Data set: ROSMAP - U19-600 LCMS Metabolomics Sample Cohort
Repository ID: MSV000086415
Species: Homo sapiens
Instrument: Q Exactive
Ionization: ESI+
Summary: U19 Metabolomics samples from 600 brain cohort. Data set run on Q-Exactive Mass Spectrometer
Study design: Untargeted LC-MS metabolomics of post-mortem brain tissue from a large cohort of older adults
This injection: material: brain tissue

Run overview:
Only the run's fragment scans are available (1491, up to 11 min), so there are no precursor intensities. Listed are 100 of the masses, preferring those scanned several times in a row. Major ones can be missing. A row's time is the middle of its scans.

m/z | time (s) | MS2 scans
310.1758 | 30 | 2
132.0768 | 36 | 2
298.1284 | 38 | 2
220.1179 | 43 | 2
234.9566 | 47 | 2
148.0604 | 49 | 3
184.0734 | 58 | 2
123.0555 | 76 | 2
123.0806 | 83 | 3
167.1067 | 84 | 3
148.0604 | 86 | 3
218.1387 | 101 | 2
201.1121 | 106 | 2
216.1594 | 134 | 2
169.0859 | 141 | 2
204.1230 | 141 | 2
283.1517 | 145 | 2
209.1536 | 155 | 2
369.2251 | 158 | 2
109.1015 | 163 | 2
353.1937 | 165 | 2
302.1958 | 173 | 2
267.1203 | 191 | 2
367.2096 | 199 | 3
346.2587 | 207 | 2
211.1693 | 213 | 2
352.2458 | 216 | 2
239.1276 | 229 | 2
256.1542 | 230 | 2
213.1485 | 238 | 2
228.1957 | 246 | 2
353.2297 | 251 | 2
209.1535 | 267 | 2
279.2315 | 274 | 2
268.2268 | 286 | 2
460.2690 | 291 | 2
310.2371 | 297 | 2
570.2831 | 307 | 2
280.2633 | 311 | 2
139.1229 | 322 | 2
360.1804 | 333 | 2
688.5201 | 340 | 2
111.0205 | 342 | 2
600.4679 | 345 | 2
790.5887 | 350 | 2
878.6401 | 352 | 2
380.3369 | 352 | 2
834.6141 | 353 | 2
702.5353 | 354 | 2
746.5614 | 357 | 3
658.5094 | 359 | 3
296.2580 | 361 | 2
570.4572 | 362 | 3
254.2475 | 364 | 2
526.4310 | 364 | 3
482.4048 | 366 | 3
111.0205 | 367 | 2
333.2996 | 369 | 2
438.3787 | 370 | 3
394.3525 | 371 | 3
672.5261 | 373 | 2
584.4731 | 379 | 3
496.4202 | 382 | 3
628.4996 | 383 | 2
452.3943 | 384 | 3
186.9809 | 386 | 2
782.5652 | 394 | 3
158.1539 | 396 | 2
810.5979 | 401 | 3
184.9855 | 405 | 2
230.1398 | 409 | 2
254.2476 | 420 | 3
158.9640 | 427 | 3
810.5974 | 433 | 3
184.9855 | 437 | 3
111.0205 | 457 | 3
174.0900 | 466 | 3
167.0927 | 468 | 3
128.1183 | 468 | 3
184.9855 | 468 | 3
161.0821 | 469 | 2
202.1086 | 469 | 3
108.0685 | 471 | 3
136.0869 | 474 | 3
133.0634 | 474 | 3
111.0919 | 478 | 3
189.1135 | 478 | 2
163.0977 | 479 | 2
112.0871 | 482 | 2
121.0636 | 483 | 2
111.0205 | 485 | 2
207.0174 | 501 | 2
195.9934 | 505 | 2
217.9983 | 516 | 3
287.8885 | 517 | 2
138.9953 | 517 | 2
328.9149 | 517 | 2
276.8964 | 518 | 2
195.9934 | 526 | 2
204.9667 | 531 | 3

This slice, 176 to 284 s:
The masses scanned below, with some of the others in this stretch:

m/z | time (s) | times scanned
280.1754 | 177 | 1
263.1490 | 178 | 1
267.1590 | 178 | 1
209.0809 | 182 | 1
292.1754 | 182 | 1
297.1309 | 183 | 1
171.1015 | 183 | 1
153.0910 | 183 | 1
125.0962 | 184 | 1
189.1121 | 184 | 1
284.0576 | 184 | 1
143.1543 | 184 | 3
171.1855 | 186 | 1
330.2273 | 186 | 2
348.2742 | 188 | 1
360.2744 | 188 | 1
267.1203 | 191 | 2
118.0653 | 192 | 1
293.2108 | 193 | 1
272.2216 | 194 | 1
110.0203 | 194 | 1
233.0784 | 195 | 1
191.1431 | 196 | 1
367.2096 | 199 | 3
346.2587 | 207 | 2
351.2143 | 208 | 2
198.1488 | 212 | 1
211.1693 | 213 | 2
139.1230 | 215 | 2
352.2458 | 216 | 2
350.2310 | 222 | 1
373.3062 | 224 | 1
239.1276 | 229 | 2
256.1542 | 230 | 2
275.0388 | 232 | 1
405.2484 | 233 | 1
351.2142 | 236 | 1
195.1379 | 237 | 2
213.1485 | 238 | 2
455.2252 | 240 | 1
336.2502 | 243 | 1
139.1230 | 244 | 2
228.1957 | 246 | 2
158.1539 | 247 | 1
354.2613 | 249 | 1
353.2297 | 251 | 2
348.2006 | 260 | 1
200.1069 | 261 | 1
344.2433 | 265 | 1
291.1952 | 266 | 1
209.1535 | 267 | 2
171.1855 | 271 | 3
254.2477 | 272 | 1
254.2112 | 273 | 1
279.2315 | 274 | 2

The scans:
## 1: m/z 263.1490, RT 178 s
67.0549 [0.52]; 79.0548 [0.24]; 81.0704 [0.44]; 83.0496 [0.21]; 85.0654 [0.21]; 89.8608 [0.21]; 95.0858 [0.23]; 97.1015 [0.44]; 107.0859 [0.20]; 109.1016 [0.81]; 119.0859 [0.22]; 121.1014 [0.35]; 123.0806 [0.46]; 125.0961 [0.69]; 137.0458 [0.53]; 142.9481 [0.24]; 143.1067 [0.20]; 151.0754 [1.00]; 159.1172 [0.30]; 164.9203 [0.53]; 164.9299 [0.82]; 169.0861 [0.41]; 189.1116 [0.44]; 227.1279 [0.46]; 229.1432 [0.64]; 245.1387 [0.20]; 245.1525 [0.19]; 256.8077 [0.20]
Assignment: Ion C12H23O6+, likely [M+H]+ of C12H22O6; structure open. (p = 0.92).
Peak assignments:
245.1387 C12H21O5+ (loss of H2O)
227.1279 C12H19O4+ (loss of 2 H2O)
189.1116 C9H17O4+ (loss of C3H6O2)
169.0861 C9H13O3+
151.0754 C9H11O2+
143.1067 C8H15O2+ (loss of C4H8O4)
137.0458 C4H9O5+ (loss of C8H14O)
125.0961 C8H13O+ (loss of C4H10O5)
123.0806 C8H11O+
121.1014 C9H13+
119.0859 C9H11+
109.1016 C8H13+ (loss of C4H10O6)
107.0859 C8H11+
97.1015 C7H13+ (loss of C5H10O6)
95.0858 C7H11+ (loss of C5H12O6)
85.0654 C5H9O+ (loss of C7H14O5)
83.0496 C5H7O+ (loss of C7H16O5)
81.0704 C6H9+ (loss of C6H14O6)
79.0548 C6H7+
67.0549 C5H7+ (loss of C7H16O6)

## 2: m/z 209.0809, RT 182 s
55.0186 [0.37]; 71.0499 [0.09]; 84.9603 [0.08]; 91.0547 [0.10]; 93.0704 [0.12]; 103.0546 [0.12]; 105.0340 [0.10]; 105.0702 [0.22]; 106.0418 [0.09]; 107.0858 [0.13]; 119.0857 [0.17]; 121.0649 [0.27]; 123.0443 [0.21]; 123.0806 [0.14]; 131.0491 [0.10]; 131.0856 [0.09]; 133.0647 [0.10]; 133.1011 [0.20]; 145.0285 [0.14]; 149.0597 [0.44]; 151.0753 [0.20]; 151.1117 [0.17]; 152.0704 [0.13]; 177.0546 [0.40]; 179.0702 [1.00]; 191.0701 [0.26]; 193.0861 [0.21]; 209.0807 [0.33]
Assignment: Ion formula C11H13O4+; adduct and structure open. (p = 1.00).
Peak assignments:
209.0807 C11H13O4+ precursor
191.0701 C11H11O3+ (loss of H2O)
179.0702 C10H11O3+ (loss of CH2O)
177.0546 C10H9O3+ (loss of CH4O)
151.0753 C9H11O2+ (loss of C2H2O2)
149.0597 C9H9O2+ (loss of C2H4O2)
145.0285 C9H5O2+
133.0647 C9H9O+ (loss of C2H4O3)
131.0856 C10H11+ (loss of CH2O4)
131.0491 C9H7O+ (loss of C2H6O3)
123.0806 C8H11O+ (loss of C3H2O3)
123.0443 C7H7O2+ (loss of C4H6O2)
121.0649 C8H9O+ (loss of C3H4O3)
119.0857 C9H11+ (loss of C2H2O4)
107.0858 C8H11+ (loss of C3H2O4)
105.0702 C8H9+ (loss of C3H4O4)
105.0340 C7H5O+ (loss of C4H8O3)
103.0546 C8H7+ (loss of C3H6O4)
93.0704 C7H9+ (loss of C4H4O4)
91.0547 C7H7+ (loss of C4H6O4)
71.0499 C4H7O+ (loss of C7H6O3)
55.0186 C3H3O+ (loss of C8H10O3)

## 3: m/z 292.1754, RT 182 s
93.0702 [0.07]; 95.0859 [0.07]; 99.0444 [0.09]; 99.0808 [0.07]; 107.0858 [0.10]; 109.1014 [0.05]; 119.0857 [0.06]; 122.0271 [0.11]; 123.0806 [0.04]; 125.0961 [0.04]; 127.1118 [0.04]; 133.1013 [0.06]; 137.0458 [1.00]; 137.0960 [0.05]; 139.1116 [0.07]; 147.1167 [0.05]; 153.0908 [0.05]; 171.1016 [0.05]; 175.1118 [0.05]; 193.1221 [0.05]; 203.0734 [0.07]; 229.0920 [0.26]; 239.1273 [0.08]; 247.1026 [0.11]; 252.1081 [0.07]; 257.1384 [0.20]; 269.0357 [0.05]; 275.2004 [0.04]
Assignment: Precursor loses H2O + NH3 to 257.1384. By mass alone: 139.1116 C9H15O+, 137.0458 C5H5N4O+, 99.0808 C6H11O+, 99.0444 C5H7O2+, 95.0859 C7H11+. Formula: undetermined. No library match.

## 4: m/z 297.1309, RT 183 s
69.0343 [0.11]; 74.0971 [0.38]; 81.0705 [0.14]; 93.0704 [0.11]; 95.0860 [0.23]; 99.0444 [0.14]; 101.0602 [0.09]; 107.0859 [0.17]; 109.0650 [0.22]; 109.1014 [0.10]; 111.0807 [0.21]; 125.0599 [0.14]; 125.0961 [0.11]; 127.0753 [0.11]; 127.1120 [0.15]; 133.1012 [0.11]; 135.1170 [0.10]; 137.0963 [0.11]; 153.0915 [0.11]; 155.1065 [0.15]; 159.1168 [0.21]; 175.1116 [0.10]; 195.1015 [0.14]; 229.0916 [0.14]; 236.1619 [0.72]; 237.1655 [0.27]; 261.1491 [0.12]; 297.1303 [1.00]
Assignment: Ion formula C13H22NaO6+; adduct and structure open. Another ion of the same compound would help confirm this. (p = 0.97).
Peak assignments:
297.1303 C13H22NaO6+ precursor
195.1015 C11H15O3+
175.1116 C12H15O+
159.1168 C12H15+
155.1065 C9H15O2+ (loss of C4H7NaO4)
153.0915 C9H13O2+ (loss of C4H9NaO4)
137.0963 C9H13O+ (loss of C4H9NaO5)
135.1170 C10H15+ (loss of C3H7NaO6)
133.1012 C10H13+
127.1120 C8H15O+ (loss of C5H7NaO5)
127.0753 C7H11O2+ (loss of C6H11NaO4)
125.0961 C8H13O+ (loss of C5H9NaO5)
125.0599 C7H9O2+ (loss of C6H13NaO4)
111.0807 C7H11O+ (loss of C6H11NaO5)
109.1014 C8H13+ (loss of C5H9NaO6)
109.0650 C7H9O+ (loss of C6H13NaO5)
107.0859 C8H11+ (loss of C5H11NaO6)
101.0602 C5H9O2+ (loss of C8H13NaO4)
99.0444 C5H7O2+ (loss of C8H15NaO4)
95.0860 C7H11+
93.0704 C7H9+
81.0705 C6H9+
69.0343 C4H5O+

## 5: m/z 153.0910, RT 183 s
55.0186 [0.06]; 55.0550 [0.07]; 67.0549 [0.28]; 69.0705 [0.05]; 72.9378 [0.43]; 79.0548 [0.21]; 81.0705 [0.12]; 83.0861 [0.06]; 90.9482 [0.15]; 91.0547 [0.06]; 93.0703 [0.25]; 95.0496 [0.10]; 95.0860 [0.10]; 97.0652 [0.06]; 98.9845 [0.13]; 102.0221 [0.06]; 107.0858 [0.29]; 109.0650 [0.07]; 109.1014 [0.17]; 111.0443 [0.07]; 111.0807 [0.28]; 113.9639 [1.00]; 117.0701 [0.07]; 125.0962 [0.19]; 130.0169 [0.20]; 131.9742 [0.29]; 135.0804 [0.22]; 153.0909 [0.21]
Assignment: Ion C9H13O2+, likely [M+H]+ of C9H12O2; structure open.

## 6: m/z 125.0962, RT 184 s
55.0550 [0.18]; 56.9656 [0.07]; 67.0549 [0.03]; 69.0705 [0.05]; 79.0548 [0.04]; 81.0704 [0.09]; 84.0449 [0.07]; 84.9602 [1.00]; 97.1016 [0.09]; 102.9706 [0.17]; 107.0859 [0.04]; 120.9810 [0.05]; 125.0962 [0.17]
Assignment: Ion C8H13O+, likely [M+H]+ of C8H12O; structure open. Some main peaks are unassigned, so the spectrum may be mixed.

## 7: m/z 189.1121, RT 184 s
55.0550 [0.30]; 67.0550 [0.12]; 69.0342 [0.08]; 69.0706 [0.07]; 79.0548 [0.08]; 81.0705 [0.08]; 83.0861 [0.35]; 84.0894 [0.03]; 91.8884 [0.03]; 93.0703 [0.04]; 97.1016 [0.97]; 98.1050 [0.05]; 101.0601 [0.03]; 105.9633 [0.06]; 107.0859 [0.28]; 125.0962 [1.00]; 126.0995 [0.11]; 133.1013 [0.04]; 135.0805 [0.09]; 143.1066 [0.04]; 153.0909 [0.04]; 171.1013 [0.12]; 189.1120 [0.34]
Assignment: Azelaic acid, C9H16O4, [M+H]+, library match (level 2). SMILES O=C(O)CCCCCCCC(=O)O.
Peak assignments:
189.1120 C9H17O4+ precursor
171.1013 C9H15O3+ (loss of H2O)
153.0909 C9H13O2+ (loss of 2 H2O)
143.1066 C8H15O2+ (loss of CH2O2)
135.0805 C9H11O+ (loss of 3 H2O)
125.0962 C8H13O+ (loss of CH2O2 + H2O)
107.0859 C8H11+
97.1016 C7H13+ (loss of C2H4O4)
93.0703 C7H9+
83.0861 C6H11+ (loss of C3H6O4)
81.0705 C6H9+ (loss of C3H8O4)
79.0548 C6H7+
69.0706 C5H9+ (loss of C4H8O4)
69.0342 C4H5O+ (loss of C5H12O3)
67.0550 C5H7+ (loss of C4H10O4)
55.0550 C4H7+ (loss of C5H10O4)

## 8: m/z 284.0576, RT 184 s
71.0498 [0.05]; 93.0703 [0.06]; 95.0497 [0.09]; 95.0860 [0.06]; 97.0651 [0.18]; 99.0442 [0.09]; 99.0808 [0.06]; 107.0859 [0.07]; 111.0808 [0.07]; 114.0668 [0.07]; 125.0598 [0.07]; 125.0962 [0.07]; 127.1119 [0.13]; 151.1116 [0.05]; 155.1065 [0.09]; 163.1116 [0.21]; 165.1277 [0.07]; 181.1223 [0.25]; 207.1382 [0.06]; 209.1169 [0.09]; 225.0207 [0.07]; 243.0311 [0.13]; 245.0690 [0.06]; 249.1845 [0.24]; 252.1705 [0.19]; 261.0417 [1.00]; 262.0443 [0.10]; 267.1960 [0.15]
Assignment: By mass alone: 125.0962 C8H13O+, 125.0598 C7H9O2+, 111.0808 C7H11O+, 107.0859 C8H11+, 99.0808 C6H11O+, 99.0442 C5H7O2+, 97.0651 C6H9O+, 95.0860 C7H11+, 95.0497 C6H7O+, 93.0703 C7H9+. Formula: undetermined. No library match.

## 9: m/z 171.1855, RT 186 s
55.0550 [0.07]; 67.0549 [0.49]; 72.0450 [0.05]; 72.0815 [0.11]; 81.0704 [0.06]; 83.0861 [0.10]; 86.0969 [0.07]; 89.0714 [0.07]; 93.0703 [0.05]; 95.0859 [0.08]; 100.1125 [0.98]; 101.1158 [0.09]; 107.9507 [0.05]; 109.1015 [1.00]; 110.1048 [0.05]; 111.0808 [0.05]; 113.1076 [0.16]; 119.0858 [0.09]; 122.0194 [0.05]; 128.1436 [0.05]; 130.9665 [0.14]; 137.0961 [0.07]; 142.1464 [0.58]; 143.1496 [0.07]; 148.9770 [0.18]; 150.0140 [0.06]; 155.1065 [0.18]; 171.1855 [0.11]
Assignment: Ion C10H23N2+, likely [M+H]+ of C10H22N2; structure open. (p = 0.84).
Peak assignments:
171.1855 C10H23N2+ precursor
128.1436 C8H18N+ (loss of C2H5N)
113.1076 C6H13N2+ (loss of C4H10)
100.1125 C6H14N+ (loss of C4H9N)
93.0703 C7H9+
86.0969 C5H12N+ (loss of C5H11N)
83.0861 C6H11+ (loss of C4H12N2)
81.0704 C6H9+
72.0815 C4H10N+ (loss of C6H13N)
67.0549 C5H7+
55.0550 C4H7+ (loss of C6H16N2)

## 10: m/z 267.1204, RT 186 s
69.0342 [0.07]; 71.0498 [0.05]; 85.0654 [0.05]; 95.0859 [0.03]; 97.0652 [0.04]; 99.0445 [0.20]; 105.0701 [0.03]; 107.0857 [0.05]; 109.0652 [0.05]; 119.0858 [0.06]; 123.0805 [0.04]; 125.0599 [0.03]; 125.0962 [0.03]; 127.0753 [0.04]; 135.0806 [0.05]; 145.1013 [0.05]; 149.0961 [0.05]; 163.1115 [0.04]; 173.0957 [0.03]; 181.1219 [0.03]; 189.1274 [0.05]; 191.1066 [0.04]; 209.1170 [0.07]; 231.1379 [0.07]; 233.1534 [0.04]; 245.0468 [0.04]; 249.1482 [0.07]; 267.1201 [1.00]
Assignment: Best ion formula, uncertain: C12H20NaO5+. (p = 0.56).
Peak assignments:
267.1201 C12H20NaO5+ precursor
209.1170 C12H17O3+
191.1066 C12H15O2+
181.1219 C11H17O2+ (loss of CH3NaO3)
173.0957 C12H13O+
163.1115 C11H15O+
149.0961 C10H13O+
145.1013 C11H13+
135.0806 C9H11O+
127.0753 C7H11O2+ (loss of C5H9NaO3)
125.0962 C8H13O+ (loss of C4H7NaO4)
125.0599 C7H9O2+ (loss of C5H11NaO3)
123.0805 C8H11O+ (loss of C4H9NaO4)
119.0858 C9H11+
109.0652 C7H9O+ (loss of C5H11NaO4)
107.0857 C8H11+ (loss of C4H9NaO5)
105.0701 C8H9+
99.0445 C5H7O2+ (loss of C7H13NaO3)
97.0652 C6H9O+ (loss of C6H11NaO4)
95.0859 C7H11+ (loss of C5H9NaO5)
85.0654 C5H9O+ (loss of C7H11NaO4)
71.0498 C4H7O+ (loss of C8H13NaO4)
69.0342 C4H5O+ (loss of C8H15NaO4)

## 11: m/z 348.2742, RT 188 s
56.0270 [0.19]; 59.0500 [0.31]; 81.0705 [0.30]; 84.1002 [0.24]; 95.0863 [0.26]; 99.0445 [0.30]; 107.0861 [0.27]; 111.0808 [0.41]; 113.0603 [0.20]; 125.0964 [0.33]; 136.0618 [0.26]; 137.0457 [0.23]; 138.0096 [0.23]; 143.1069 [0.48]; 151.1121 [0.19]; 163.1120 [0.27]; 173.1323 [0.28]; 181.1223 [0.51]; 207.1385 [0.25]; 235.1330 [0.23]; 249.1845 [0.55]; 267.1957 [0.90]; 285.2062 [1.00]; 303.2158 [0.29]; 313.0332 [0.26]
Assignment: Best ion formula, uncertain: C18H38NO5+. (p = 0.80).
Peak assignments:
285.2062 C16H29O4+
267.1957 C16H27O3+
181.1223 C11H17O2+
173.1323 C13H17+
163.1120 C11H15O+
151.1121 C10H15O+
143.1069 C8H15O2+
137.0457 C4H9O5+
125.0964 C8H13O+
113.0603 C6H9O2+
111.0808 C7H11O+
107.0861 C8H11+
99.0445 C5H7O2+
95.0863 C7H11+
81.0705 C6H9+
59.0500 C3H7O+

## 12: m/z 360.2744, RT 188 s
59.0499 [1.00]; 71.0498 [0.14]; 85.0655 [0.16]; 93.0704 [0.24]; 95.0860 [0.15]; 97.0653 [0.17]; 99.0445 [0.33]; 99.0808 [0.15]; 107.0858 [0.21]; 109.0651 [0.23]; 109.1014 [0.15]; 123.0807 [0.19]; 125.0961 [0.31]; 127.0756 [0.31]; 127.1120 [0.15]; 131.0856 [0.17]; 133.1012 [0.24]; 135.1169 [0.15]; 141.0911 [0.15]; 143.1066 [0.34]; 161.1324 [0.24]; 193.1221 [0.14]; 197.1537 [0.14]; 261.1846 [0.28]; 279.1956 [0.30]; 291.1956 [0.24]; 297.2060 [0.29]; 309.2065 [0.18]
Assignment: Ion C19H38NO5+, likely [M+NH4]+ of C19H34O5; structure open. (p = 0.76).
Peak assignments:
297.2060 C17H29O4+
279.1956 C17H27O3+
261.1846 C17H25O2+
197.1537 C12H21O2+ (loss of C7H17NO3)
193.1221 C12H17O2+
161.1324 C12H17+
143.1066 C8H15O2+
141.0911 C8H13O2+
135.1169 C10H15+
133.1012 C10H13+
131.0856 C10H11+
127.1120 C8H15O+
127.0756 C7H11O2+
125.0961 C8H13O+
123.0807 C8H11O+
109.1014 C8H13+
109.0651 C7H9O+
107.0858 C8H11+
99.0808 C6H11O+
99.0445 C5H7O2+
97.0653 C6H9O+
95.0860 C7H11+
93.0704 C7H9+
85.0655 C5H9O+
71.0498 C4H7O+
59.0499 C3H7O+

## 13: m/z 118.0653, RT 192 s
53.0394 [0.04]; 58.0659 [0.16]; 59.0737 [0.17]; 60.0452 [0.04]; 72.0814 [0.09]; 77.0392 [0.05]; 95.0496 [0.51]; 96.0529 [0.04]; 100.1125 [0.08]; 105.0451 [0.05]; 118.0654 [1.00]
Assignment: Ion formula C8H8N+; adduct and structure open.

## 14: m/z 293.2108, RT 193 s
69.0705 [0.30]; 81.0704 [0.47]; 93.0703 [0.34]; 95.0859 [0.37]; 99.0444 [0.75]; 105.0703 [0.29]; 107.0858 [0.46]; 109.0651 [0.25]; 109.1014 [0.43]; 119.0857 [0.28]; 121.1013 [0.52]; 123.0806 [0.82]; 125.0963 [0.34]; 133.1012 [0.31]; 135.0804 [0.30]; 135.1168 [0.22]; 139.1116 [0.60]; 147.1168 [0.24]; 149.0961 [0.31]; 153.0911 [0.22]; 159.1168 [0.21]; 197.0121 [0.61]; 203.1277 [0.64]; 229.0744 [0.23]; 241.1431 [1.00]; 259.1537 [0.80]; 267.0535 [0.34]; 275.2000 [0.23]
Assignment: Ion formula C18H29O3+; adduct and structure open. (p = 1.00).
Peak assignments:
159.1168 C12H15+ (loss of C6H14O3)
153.0911 C9H13O2+ (loss of C9H16O)
149.0961 C10H13O+ (loss of C8H16O2)
147.1168 C11H15+ (loss of C7H14O3)
139.1116 C9H15O+ (loss of C9H14O2)
135.1168 C10H15+ (loss of C8H14O3)
135.0804 C9H11O+ (loss of C9H18O2)
133.1012 C10H13+ (loss of C8H16O3)
125.0963 C8H13O+ (loss of C10H16O2)
123.0806 C8H11O+ (loss of C10H18O2)
121.1013 C9H13+ (loss of C9H16O3)
119.0857 C9H11+ (loss of C9H18O3)
109.1014 C8H13+ (loss of C10H16O3)
109.0651 C7H9O+ (loss of C11H20O2)
107.0858 C8H11+ (loss of C10H18O3)
105.0703 C8H9+ (loss of C10H20O3)
99.0444 C5H7O2+ (loss of C13H22O)
95.0859 C7H11+ (loss of C11H18O3)
93.0703 C7H9+
81.0704 C6H9+
69.0705 C5H9+

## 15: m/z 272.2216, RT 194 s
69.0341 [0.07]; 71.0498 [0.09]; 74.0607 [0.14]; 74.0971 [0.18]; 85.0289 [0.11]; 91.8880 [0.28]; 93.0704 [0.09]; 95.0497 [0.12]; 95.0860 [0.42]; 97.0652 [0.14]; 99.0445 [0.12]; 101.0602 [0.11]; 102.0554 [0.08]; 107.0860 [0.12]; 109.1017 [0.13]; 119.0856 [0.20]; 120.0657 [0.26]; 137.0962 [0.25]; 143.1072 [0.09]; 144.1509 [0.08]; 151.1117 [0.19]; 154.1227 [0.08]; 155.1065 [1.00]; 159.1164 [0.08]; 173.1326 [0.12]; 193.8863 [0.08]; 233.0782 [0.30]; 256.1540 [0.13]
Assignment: Ion C15H30NO3+, likely [M+H]+ of C15H29NO3; structure open. (p = 0.77).
Peak assignments:
173.1326 C13H17+
159.1164 C12H15+
155.1065 C9H15O2+ (loss of C6H15NO)
154.1227 C9H16NO+ (loss of C6H14O2)
143.1072 C8H15O2+ (loss of C7H15NO)
137.0962 C9H13O+
120.0657 C4H10NO3+ (loss of C11H20)
119.0856 C9H11+
109.1017 C8H13+ (loss of C7H17NO3)
107.0860 C8H11+
102.0554 C4H8NO2+ (loss of C11H22O)
101.0602 C5H9O2+ (loss of C10H21NO)
99.0445 C5H7O2+ (loss of C10H23NO)
97.0652 C6H9O+ (loss of C9H21NO2)
95.0860 C7H11+ (loss of C8H19NO3)
95.0497 C6H7O+
93.0704 C7H9+
85.0289 C4H5O2+ (loss of C11H25NO)
74.0971 C4H12N+ (loss of C11H18O3)
74.0607 C3H8NO+ (loss of C12H22O2)
71.0498 C4H7O+
69.0341 C4H5O+

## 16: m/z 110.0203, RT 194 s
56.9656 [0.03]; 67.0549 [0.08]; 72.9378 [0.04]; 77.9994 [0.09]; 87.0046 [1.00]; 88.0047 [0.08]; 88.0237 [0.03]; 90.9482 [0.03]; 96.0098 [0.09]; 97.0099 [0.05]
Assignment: Likely inorganic or metal-containing ion. A better scan would help confirm this. (p = 0.89)

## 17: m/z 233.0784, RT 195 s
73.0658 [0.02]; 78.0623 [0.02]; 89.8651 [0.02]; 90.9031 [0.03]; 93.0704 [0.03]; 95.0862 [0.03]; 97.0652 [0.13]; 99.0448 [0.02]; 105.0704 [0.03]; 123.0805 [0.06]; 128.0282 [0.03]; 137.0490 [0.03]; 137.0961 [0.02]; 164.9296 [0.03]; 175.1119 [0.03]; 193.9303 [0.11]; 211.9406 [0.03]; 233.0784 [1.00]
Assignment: Ion C11H14NaO4+, likely [M+Na]+ of C11H14O4; structure open. A better scan would help confirm this. (p = 0.90).
Peak assignments:
233.0784 C11H14NaO4+ precursor
137.0961 C9H13O+ (loss of C2HNaO3)
123.0805 C8H11O+ (loss of C3H3NaO3)
105.0704 C8H9+ (loss of C3H5NaO4)
99.0448 C5H7O2+ (loss of C6H7NaO2)
97.0652 C6H9O+ (loss of C5H5NaO3)
95.0862 C7H11+ (loss of C4H3NaO4)
93.0704 C7H9+ (loss of C4H5NaO4)
73.0658 C4H9O+ (loss of C7H5NaO3)

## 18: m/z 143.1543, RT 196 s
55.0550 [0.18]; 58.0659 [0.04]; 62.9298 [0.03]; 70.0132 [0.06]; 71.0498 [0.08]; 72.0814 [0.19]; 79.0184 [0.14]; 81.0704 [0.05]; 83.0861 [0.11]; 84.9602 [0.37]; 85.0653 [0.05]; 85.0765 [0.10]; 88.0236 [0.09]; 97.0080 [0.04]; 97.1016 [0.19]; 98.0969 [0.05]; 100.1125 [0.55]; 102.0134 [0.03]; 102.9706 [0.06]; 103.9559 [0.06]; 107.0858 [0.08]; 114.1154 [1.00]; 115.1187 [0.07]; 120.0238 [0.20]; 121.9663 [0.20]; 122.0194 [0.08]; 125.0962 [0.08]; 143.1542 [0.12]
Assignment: Ion C8H19N2+, likely [M+H]+ of C8H18N2; structure open. (p = 0.81).
Peak assignments:
143.1542 C8H19N2+ precursor
100.1125 C6H14N+ (loss of C2H5N)
98.0969 C6H12N+ (loss of C2H7N)
97.1016 C7H13+ (loss of CH6N2)
85.0765 C4H9N2+ (loss of C4H10)
83.0861 C6H11+ (loss of C2H8N2)
72.0814 C4H10N+ (loss of C4H9N)
58.0659 C3H8N+ (loss of C5H11N)
55.0550 C4H7+ (loss of C4H12N2)

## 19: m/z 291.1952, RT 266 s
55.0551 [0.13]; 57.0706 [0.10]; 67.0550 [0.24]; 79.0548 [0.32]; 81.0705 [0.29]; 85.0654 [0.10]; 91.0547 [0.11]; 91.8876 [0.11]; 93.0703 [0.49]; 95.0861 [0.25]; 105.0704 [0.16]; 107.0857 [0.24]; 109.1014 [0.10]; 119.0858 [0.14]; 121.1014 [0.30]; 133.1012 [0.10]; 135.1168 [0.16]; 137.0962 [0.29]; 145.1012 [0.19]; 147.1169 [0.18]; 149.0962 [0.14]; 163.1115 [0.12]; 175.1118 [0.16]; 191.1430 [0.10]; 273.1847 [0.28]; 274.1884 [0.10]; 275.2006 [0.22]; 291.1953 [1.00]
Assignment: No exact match. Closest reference: FA 18:4 ([M+H]+ 277.2162), shifted by +13.9793 (+O -H2). Formula C18H26O3, [M+H]+. The link is tentative.
Peak assignments:
291.1953 C18H27O3+ precursor
273.1847 C18H25O2+ (loss of H2O)
175.1118 C12H15O+ (loss of C6H12O2)
163.1115 C11H15O+ (loss of C7H12O2)
149.0962 C10H13O+ (loss of C8H14O2)
147.1169 C11H15+ (loss of C7H12O3)
145.1012 C11H13+ (loss of C7H14O3)
137.0962 C9H13O+ (loss of C9H14O2)
135.1168 C10H15+ (loss of C8H12O3)
133.1012 C10H13+ (loss of C8H14O3)
121.1014 C9H13+ (loss of C9H14O3)
119.0858 C9H11+ (loss of C9H16O3)
109.1014 C8H13+ (loss of C10H14O3)
107.0857 C8H11+ (loss of C10H16O3)
105.0704 C8H9+ (loss of C10H18O3)
95.0861 C7H11+ (loss of C11H16O3)
93.0703 C7H9+ (loss of C11H18O3)
91.0547 C7H7+
85.0654 C5H9O+
81.0705 C6H9+
79.0548 C6H7+
67.0550 C5H7+
57.0706 C4H9+
55.0551 C4H7+

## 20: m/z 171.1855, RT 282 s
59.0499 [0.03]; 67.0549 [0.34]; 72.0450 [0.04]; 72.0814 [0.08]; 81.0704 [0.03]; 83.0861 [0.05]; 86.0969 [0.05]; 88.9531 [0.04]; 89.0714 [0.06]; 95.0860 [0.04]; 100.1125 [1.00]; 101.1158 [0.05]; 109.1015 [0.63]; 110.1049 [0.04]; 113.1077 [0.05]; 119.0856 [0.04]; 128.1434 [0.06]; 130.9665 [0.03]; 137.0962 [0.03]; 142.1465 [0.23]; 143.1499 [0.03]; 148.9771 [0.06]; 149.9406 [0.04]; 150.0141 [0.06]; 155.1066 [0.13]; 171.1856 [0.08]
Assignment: Ion C10H23N2+, likely [M+H]+ of C10H22N2; structure open. (p = 0.84).
Peak assignments:
171.1856 C10H23N2+ precursor
128.1434 C8H18N+ (loss of C2H5N)
113.1077 C6H13N2+ (loss of C4H10)
100.1125 C6H14N+ (loss of C4H9N)
86.0969 C5H12N+ (loss of C5H11N)
83.0861 C6H11+ (loss of C4H12N2)
72.0814 C4H10N+ (loss of C6H13N)
67.0549 C5H7+

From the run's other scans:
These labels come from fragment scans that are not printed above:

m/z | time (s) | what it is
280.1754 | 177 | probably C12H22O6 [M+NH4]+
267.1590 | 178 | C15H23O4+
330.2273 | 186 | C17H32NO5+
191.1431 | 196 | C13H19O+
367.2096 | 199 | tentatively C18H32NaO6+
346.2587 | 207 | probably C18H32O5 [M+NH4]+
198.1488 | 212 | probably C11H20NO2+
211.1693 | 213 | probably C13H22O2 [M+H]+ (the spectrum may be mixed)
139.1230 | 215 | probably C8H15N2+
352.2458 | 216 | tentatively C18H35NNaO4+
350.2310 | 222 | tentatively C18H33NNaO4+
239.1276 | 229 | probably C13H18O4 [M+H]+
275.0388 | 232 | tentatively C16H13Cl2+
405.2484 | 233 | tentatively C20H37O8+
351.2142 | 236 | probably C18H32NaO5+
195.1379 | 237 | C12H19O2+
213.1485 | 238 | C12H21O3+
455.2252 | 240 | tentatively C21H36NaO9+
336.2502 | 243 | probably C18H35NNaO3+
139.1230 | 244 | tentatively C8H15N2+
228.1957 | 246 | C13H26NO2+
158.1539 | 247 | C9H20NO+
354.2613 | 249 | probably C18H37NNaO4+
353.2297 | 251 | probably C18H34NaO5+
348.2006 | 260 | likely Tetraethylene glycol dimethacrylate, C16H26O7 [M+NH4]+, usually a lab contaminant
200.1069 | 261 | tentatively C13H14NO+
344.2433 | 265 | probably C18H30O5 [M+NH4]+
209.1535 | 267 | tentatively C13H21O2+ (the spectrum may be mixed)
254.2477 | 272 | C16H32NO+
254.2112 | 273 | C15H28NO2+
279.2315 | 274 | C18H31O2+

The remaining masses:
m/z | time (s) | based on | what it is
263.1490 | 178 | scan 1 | probably C12H22O6 [M+H]+
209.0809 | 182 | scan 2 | C11H13O4+
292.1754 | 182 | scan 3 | unknown
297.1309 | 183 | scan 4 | probably C13H22NaO6+
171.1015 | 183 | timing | probably [M+H-H2O]+ of the molecule that gives 189.1121 (putatively Azelaic acid)
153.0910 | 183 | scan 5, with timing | probably [M+H-2H2O]+ of the molecule that gives 189.1121 (putatively Azelaic acid)
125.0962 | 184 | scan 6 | probably C8H12O [M+H]+ (the spectrum may be mixed)
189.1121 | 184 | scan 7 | putatively Azelaic acid, C9H16O4 [M+H]+
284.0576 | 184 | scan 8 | unknown
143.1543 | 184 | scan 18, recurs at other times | probably C8H18N2 [M+H]+ (perhaps background, or a peak's tail)
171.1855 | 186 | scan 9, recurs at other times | probably C10H22N2 [M+H]+ (perhaps background, or a peak's tail)
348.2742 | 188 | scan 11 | tentatively C18H38NO5+
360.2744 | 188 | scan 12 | probably C19H34O5 [M+NH4]+
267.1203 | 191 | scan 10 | tentatively C12H20NaO5+
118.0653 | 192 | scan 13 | probably C8H8N+
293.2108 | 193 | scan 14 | C18H29O3+
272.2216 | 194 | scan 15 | probably C15H29NO3 [M+H]+
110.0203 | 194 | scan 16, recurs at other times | probably an inorganic or metal-containing ion (perhaps background, or a peak's tail)
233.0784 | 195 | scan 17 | probably C11H14O4 [M+Na]+
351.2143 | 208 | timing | probably [M+Na]+ of the molecule that gives 346.2587 (C18H32O5)
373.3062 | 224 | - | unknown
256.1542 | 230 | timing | probably [M+NH4]+ of the molecule that gives 239.1276 (C13H18O4)
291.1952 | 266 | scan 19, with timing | probably [M+H-2H2O]+ of the molecule that gives 344.2433 (C18H30O5)
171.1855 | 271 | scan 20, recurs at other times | probably C10H22N2 [M+H]+ (perhaps background, or a peak's tail)

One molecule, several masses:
- At 184 s, 3 masses probably come from one molecule, putatively Azelaic acid (C9H16O4): 189.1121 [M+H]+, 171.1015 [M+H-H2O]+ and 153.0910 [M+H-2H2O]+.
- At 207 s, 2 masses probably come from one molecule, C18H32O5: 346.2587 [M+NH4]+ and 351.2143 [M+Na]+.
- At 229 s, 2 masses probably come from one molecule, C13H18O4: 239.1276 [M+H]+ and 256.1542 [M+NH4]+.
- At 265 s, 2 masses probably come from one molecule, C18H30O5: 344.2433 [M+NH4]+ and 291.1952 [M+H-2H2O]+.